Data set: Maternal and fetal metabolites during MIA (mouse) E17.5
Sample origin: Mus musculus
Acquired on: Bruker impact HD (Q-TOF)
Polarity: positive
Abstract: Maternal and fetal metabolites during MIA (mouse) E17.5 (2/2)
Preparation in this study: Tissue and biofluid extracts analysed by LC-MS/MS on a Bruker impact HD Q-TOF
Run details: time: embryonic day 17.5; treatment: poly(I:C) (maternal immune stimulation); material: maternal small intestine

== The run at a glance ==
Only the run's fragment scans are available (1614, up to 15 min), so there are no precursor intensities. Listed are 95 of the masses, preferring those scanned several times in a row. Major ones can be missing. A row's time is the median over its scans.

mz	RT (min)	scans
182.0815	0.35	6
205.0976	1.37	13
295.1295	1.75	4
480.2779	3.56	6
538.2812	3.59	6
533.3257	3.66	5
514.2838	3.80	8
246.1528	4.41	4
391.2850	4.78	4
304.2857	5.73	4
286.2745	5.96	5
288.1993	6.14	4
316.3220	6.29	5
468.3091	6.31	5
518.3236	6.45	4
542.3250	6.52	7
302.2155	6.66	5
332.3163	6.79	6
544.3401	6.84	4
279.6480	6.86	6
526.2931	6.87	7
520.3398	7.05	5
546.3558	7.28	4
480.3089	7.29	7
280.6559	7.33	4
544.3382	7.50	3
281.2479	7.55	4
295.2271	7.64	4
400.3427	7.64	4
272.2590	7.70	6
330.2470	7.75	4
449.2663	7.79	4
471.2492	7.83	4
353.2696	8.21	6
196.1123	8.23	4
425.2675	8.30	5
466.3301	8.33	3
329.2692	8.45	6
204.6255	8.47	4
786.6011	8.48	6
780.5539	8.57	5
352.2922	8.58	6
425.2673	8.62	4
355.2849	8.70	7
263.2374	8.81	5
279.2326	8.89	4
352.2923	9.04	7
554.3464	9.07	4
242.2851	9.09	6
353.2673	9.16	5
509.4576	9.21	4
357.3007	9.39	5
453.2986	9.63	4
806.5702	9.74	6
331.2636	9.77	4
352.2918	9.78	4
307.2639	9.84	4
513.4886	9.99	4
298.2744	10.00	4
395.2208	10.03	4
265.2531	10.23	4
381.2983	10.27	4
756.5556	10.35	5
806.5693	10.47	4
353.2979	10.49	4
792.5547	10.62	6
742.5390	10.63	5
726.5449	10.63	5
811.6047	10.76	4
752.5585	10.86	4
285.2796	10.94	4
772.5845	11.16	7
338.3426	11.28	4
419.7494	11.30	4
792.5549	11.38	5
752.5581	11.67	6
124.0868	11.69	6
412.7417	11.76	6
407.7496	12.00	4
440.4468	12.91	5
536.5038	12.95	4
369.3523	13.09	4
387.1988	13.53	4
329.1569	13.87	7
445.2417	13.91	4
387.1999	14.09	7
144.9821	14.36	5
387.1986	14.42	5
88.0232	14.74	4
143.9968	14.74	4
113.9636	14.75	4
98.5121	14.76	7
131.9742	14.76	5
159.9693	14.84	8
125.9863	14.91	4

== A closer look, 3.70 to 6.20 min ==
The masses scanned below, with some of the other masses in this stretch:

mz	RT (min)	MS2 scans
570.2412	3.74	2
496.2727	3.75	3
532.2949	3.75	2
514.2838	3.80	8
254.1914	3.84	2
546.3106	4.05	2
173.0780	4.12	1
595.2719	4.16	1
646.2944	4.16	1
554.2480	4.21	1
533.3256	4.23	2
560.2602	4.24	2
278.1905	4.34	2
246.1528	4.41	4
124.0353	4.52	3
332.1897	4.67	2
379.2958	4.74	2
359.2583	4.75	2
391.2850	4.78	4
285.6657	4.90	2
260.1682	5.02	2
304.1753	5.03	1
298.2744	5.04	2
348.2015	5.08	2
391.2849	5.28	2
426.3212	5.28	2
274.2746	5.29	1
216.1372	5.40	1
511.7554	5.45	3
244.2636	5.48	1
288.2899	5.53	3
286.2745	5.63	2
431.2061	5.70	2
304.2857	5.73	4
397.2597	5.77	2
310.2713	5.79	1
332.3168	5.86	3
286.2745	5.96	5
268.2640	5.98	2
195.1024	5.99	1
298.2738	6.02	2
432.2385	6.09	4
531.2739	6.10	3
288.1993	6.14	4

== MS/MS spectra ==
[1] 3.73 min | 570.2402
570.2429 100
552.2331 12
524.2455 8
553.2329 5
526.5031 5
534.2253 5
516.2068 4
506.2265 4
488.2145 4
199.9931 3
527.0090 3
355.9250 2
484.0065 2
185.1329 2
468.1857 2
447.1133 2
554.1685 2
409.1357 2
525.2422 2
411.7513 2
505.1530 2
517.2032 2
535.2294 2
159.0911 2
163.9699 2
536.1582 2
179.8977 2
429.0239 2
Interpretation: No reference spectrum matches. No confident formula. Mass differences fit 3 H2O to 516.2068. Small ions: 159.0911 C10H11N2+.

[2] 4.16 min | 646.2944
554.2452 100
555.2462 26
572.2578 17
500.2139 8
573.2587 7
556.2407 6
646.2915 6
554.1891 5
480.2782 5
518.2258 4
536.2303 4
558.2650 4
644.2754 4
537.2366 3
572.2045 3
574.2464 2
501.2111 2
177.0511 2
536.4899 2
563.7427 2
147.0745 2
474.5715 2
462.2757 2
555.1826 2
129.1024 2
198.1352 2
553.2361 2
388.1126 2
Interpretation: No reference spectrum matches. Tentative formulas, best first: C34H43F3N3O4S+ 0.22.

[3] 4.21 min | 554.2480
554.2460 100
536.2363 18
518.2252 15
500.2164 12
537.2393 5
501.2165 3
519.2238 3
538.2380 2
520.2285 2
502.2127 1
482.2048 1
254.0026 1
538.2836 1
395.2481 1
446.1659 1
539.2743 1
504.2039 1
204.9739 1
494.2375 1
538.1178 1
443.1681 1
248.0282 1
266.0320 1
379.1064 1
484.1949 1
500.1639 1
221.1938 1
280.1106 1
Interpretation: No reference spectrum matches. No confident formula. Mass differences fit H2O to 536.2363, 2 H2O to 518.2252, 3 H2O to 500.2164.

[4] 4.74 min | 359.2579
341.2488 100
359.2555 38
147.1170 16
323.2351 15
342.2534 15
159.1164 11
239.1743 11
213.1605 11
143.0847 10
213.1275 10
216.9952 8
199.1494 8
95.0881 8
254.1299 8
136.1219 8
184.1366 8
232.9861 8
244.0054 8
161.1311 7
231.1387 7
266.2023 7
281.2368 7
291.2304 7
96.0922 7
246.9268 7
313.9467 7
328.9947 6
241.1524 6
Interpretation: The ion is C23H35O3+.
Assigned peaks: 143.0847 C11H11+; 147.1170 C11H15+; 159.1164 C12H15+; 213.1275 C15H17O+; 231.1387 C15H19O2+; 341.2488 C23H33O2+; 359.2555 precursor
Possible structures for C23H38O5 [M+H-2H2O]+ (probability): Norcholic acid, CC(CC(=O)O)C1CCC2C3C(O)CC4CC(O)CCC4(C)C3CC(O)C12C, p=23%; something else, p=77%

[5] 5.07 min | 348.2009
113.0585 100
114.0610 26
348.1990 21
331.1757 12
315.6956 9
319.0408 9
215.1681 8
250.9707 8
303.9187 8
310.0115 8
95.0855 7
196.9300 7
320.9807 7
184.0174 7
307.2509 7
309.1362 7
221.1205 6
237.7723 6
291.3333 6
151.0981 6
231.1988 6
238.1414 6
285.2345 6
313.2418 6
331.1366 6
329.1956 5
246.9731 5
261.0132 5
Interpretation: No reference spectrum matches. No confident formula. Small ions: 151.0981 C7H11N4+, 95.0855 C7H11+.

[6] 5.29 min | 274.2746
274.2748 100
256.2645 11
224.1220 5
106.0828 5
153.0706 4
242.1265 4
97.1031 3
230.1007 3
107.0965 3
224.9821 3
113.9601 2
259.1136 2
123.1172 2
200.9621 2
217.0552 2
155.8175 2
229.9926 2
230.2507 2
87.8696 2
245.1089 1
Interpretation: Best ion formula, uncertain: C16H36NO2+.

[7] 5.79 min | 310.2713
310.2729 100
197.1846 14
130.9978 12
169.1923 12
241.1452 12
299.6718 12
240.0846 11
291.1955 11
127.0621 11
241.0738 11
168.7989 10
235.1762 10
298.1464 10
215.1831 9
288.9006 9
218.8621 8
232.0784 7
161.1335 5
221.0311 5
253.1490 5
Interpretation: Best ion formula, uncertain: C17H37NNaO2+. Another ion of the same compound would help confirm this.

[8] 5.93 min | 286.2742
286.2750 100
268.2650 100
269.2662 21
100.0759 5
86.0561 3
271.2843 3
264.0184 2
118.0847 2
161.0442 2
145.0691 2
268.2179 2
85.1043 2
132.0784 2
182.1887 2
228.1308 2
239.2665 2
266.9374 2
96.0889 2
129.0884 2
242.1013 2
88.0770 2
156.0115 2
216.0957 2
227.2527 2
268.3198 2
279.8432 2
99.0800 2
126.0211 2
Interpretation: The ion is C17H36NO2+. This scan alone may not settle the call.

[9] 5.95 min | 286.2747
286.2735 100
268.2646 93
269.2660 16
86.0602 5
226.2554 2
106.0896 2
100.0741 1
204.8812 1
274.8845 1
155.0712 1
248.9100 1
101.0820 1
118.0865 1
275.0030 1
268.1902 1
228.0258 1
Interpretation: Ion C17H36NO2+, likely [M+H]+ of C17H35NO2; structure open. This scan alone may not settle the call.
Assigned peaks: 86.0602 C4H8NO+; 268.2646 C17H34NO+; 286.2735 precursor
Possible structures for C17H35NO2 [M+H]+ (probability): 3-dehydro-15-methylhexadecasphinganine, CC(C)CCCCCCCCCCCC(=O)C(N)CO, p=9%; 3-hydroxy-N-methylhexadecanamide, CCCCCCCCCCCCCC(O)CC(=O)NC, p=3%; something else, p=88%

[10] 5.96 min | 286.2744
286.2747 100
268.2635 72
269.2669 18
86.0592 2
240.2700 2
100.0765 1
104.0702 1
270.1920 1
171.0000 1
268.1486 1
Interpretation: Ion C17H36NO2+, likely [M+H]+ of C17H35NO2; structure open.
Assigned peaks: 268.2635 C17H34NO+; 286.2747 precursor

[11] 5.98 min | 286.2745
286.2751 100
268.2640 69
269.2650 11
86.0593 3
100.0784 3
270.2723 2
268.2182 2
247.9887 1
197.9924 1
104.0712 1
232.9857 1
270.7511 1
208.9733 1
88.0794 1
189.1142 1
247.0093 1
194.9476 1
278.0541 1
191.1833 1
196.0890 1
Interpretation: Ion C17H36NO2+, likely [M+H]+ of C17H35NO2; structure open. This scan alone may not settle the call.
Assigned peaks: 86.0593 C4H8NO+; 268.2640 C17H34NO+; 286.2751 precursor
Possible structures for C17H35NO2 [M+H]+ (probability): 3-dehydro-15-methylhexadecasphinganine, CC(C)CCCCCCCCCCCC(=O)C(N)CO, p=9%; 3-hydroxy-N-methylhexadecanamide, CCCCCCCCCCCCCC(O)CC(=O)NC, p=3%; something else, p=88%

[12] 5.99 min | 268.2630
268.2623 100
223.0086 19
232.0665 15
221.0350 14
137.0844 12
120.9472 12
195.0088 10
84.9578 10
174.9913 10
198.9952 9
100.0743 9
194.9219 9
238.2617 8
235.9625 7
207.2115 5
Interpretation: Best ion formula, uncertain: C17H34NO+. This scan alone may not settle the call.

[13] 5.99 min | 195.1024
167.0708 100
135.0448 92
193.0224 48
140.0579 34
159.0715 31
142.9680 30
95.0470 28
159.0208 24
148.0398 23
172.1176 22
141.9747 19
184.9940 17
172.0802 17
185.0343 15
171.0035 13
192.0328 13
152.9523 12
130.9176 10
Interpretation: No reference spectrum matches. No confident formula. Mass differences fit C2H4 to 167.0708. Small ions: 167.0708 C9H11O3+.

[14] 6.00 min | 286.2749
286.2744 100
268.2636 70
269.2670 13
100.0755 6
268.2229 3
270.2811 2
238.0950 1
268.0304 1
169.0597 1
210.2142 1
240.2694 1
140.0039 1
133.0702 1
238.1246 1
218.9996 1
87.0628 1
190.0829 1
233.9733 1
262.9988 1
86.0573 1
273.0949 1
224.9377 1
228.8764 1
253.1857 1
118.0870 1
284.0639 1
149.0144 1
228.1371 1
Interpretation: Ion C17H36NO2+, likely [M+H]+ of C17H35NO2; structure open. This scan alone may not settle the call.
Assigned peaks: 100.0755 C5H10NO+; 268.2636 C17H34NO+; 286.2744 precursor
Possible structures for C17H35NO2 [M+H]+ (probability): 3-dehydro-15-methylhexadecasphinganine, CC(C)CCCCCCCCCCCC(=O)C(N)CO, p=9%; 3-hydroxy-N-methylhexadecanamide, CCCCCCCCCCCCCC(O)CC(=O)NC, p=3%; something else, p=88%

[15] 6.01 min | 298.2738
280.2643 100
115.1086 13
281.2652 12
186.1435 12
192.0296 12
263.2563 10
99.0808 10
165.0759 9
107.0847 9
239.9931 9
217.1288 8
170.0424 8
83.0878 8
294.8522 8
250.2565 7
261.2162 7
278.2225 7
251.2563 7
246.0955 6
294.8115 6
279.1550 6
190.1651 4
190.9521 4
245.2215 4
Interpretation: Ion C18H36NO2+, likely [M+H]+ of C18H35NO2; structure open.
Assigned peaks: 99.0808 C6H11O+; 107.0847 C8H11+; 280.2643 C18H34NO+

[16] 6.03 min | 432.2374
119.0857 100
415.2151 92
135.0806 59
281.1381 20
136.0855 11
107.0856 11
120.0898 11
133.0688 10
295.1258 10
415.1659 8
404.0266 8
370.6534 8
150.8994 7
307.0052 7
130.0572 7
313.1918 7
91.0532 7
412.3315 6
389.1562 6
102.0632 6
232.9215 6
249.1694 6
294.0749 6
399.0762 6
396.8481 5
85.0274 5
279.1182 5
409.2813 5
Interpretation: Best ion formula, uncertain: C23H31N5NaO2+.
Assigned peaks: 107.0856 C8H11+; 119.0857 C9H11+; 135.0806 C9H11O+; 249.1694 C11H22N4NaO+; 281.1381 C14H18N4NaO+

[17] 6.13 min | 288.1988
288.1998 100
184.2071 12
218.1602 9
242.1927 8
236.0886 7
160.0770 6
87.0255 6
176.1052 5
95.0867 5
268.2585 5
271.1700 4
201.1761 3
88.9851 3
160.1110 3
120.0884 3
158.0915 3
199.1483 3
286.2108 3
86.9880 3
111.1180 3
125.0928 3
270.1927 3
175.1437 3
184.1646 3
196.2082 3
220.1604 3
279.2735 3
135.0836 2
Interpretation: Best ion formula, uncertain: C15H30NO2S+. This scan alone may not settle the call.

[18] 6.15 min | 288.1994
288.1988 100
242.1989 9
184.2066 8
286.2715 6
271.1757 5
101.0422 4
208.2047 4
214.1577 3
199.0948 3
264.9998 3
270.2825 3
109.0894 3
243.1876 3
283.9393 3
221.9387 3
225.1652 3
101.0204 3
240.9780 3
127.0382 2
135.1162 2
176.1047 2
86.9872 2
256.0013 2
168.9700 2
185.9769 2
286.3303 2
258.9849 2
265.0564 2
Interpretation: Ion C15H30NO2S+, likely [M+H]+ of C15H29NO2S; structure open.

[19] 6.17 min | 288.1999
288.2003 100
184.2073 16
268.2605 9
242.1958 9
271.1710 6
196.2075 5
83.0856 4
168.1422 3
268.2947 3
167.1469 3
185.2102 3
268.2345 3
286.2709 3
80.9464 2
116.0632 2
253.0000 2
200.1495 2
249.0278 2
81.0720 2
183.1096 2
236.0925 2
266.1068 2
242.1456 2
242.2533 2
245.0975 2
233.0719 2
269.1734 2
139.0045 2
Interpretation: Best ion formula, uncertain: C15H30NO2S+. This scan alone may not settle the call.

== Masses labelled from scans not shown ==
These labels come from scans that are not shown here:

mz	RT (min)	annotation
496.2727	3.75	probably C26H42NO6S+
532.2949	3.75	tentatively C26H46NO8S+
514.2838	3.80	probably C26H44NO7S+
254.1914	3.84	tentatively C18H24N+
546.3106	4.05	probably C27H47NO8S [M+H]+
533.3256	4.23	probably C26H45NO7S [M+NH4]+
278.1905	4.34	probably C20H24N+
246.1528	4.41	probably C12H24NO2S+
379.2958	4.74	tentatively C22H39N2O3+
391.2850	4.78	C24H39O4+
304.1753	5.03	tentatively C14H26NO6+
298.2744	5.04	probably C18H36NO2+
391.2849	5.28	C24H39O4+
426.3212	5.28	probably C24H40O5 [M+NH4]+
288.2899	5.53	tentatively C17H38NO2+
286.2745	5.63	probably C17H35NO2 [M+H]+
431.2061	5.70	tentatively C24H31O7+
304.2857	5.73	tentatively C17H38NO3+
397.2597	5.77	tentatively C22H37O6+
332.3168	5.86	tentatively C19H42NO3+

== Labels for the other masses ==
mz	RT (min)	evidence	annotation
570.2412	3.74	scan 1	unknown
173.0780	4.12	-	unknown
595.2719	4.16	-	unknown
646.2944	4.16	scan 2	unknown
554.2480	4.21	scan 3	unknown
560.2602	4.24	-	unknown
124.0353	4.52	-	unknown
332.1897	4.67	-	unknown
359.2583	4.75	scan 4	C23H35O3+
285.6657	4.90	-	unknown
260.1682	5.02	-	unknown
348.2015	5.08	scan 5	unknown
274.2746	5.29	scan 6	tentatively C16H36NO2+
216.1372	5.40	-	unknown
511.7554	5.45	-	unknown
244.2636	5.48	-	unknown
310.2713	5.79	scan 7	tentatively C17H37NNaO2+
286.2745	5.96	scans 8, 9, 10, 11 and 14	probably C17H35NO2 [M+H]+
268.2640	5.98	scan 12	tentatively C17H34NO+
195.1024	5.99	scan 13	unknown
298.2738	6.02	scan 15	probably C18H35NO2 [M+H]+
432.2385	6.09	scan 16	tentatively C23H31N5NaO2+
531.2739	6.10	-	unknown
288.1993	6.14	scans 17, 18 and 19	probably C15H29NO2S [M+H]+